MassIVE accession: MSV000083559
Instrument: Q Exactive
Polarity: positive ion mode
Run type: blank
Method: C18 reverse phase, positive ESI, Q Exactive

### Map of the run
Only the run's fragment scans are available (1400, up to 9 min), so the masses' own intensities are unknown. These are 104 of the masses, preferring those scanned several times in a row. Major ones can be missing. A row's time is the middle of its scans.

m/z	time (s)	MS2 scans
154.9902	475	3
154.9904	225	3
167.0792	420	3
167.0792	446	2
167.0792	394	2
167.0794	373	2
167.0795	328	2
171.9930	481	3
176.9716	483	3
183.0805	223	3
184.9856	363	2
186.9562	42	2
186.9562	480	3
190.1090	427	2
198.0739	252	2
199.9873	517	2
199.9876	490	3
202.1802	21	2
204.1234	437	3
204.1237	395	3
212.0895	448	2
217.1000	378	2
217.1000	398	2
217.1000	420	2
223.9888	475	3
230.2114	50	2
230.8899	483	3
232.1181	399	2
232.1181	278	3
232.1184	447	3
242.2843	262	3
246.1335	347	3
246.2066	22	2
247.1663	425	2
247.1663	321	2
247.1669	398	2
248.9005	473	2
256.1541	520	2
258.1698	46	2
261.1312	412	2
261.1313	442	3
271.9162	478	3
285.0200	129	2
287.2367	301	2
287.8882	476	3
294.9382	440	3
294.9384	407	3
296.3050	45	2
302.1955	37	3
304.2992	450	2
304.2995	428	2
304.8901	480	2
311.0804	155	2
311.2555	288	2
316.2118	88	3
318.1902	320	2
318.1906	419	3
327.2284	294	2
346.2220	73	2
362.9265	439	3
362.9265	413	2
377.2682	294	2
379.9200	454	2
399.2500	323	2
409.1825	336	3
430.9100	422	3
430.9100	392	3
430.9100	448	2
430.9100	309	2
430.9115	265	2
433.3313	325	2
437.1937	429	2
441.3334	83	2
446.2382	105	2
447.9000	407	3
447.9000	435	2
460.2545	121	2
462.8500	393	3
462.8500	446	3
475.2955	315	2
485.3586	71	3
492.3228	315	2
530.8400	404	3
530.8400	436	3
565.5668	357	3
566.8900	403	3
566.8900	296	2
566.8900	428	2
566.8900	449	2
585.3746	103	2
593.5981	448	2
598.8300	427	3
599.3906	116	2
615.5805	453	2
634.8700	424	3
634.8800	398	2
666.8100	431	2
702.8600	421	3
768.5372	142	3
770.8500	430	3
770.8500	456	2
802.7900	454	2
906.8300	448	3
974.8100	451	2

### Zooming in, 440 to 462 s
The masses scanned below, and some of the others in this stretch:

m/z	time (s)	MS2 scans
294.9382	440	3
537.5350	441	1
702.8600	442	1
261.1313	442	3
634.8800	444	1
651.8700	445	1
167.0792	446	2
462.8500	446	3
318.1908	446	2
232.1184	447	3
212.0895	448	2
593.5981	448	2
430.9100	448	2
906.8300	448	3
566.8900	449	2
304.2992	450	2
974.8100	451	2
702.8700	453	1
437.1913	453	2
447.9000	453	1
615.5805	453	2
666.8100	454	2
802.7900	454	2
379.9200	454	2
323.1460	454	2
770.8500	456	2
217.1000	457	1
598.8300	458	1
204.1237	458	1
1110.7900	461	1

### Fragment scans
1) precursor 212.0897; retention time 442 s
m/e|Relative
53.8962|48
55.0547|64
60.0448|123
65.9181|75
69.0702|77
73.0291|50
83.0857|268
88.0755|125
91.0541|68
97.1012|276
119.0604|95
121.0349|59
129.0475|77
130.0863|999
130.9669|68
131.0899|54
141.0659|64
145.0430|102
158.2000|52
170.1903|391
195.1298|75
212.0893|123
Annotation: Ion C8H15NNaO4+, likely [M+Na]+ of C8H15NO4; structure open. Another ion of the same compound would help confirm this. Estimated probability 0.75.
Fragment ions: m/z 55.0547 C4H7+; m/z 60.0448 C2H6NO+; m/z 69.0702 C5H9+; m/z 73.0291 C3H5O2+; m/z 83.0857 C6H11+; m/z 88.0755 C4H10NO+; m/z 91.0541 C7H7+; m/z 97.1012 C7H13+; m/z 130.0863 C6H12NO2+ (loss of C2H3NaO2); m/z 212.0893 C8H15NNaO4+ precursor

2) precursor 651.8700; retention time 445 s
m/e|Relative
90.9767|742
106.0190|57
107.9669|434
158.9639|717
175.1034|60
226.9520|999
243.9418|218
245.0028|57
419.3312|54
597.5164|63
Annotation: Reads as inorganic or metal-containing ion. Estimated probability 0.80.

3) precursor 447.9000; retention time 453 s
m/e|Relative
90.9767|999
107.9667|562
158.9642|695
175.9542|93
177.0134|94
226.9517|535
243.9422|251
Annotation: Reads as inorganic or metal-containing ion. Estimated probability 0.80.

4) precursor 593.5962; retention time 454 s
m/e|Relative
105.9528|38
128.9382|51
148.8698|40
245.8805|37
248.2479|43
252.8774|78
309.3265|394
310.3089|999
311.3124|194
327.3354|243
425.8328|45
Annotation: Likely CCCCCCCCCCCCCCCCCC(=O)NCCNC(=O)CCCCCCCCCCCCCCCCC or a close isomer (C38H76N2O2, [M+H]+). Estimated probability 0.74.
Fragment ions: m/z 309.3265 C20H41N2+; m/z 310.3089 C20H40NO+; m/z 327.3354 C20H43N2O+

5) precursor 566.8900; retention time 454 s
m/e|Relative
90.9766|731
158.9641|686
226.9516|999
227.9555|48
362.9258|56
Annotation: Reads as salt cluster ion. Estimated probability 0.80.

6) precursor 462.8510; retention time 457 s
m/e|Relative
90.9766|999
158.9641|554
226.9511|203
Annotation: Reads as salt cluster ion (C4H8O10Cl2Na6K+). Estimated probability 0.87.

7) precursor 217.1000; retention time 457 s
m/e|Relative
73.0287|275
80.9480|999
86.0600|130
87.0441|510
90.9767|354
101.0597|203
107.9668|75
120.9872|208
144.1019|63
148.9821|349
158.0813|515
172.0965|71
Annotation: Fragments with one fitting formula: 87.0441 C4H7O2+, 86.0600 C4H8NO+, 73.0287 C3H5O2+. No formula scored well. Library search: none.

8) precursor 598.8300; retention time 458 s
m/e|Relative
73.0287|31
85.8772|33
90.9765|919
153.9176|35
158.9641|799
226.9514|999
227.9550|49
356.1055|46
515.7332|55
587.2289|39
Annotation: Reads as inorganic or metal-containing ion. Estimated probability 0.80.

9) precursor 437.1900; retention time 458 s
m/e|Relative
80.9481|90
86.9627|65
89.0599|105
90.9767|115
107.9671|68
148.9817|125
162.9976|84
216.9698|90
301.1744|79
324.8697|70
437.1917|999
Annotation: Tentative composition C24H30NaO6+. This scan alone may not settle the call.

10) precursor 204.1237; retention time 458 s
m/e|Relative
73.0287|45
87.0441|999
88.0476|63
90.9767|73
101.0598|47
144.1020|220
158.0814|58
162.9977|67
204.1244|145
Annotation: Tentative composition C9H18NO4+. Estimated probability 0.74.
Fragment ions: m/z 73.0287 C3H5O2+; m/z 87.0441 C4H7O2+; m/z 101.0598 C5H9O2+; m/z 144.1020 C7H14NO2+ (loss of C2H4O2); m/z 158.0814 C7H12NO3+ (loss of C2H6O); m/z 204.1244 C9H18NO4+ precursor

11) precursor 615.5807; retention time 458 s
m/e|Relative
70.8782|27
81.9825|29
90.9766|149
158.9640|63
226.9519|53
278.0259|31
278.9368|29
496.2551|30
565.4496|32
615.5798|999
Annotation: Composition C38H76N2NaO2+; not identified further. Another ion of the same compound would help confirm this.

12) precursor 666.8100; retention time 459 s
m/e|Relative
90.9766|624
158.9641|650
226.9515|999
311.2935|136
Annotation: Reads as inorganic or metal-containing ion. Estimated probability 0.80.

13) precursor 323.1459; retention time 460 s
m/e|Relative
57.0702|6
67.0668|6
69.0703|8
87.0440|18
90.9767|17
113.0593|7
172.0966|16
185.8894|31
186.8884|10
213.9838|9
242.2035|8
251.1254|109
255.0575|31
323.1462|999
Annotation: Ion C15H24NaO6+, likely [M+Na]+ of C15H24O6; structure open. Another ion of the same compound would help confirm this. Estimated probability 0.81.
Fragment ions: m/z 57.0702 C4H9+; m/z 69.0703 C5H9+; m/z 87.0440 C4H7O2+; m/z 113.0593 C6H9O2+; m/z 251.1254 C12H20NaO4+ (loss of C3H4O2); m/z 323.1462 C15H24NaO6+ precursor

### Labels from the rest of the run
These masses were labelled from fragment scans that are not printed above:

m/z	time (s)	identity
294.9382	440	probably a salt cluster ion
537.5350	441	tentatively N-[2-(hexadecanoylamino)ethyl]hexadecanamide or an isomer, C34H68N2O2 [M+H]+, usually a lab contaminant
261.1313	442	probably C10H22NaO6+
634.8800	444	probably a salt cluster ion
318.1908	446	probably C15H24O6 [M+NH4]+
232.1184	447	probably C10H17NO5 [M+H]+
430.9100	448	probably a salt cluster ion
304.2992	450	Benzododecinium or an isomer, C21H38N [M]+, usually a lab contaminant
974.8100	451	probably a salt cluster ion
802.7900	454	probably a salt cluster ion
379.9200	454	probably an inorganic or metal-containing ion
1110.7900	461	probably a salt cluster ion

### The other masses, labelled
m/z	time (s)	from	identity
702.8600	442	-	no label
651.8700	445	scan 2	probably an inorganic or metal-containing ion
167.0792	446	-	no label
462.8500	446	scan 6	probably a salt cluster ion
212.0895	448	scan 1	probably C8H15NO4 [M+Na]+
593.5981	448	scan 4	likely CCCCCCCCCCCCCCCCCC(=O)NCCNC(=O)CCCCCCCCCCCCCCCCC or an isomer, C38H76N2O2 [M+H]+, usually a lab contaminant
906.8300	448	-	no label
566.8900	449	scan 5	probably a salt cluster ion
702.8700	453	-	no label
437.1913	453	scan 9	tentatively C24H30NaO6+
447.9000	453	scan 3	probably an inorganic or metal-containing ion
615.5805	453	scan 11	probably C38H76N2NaO2+
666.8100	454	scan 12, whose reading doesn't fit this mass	no label
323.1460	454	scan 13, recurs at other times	probably C15H24O6 [M+Na]+ (perhaps background, or a peak's tail)
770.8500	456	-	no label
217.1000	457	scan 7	no label
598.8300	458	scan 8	probably an inorganic or metal-containing ion
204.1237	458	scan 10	tentatively C9H18NO4+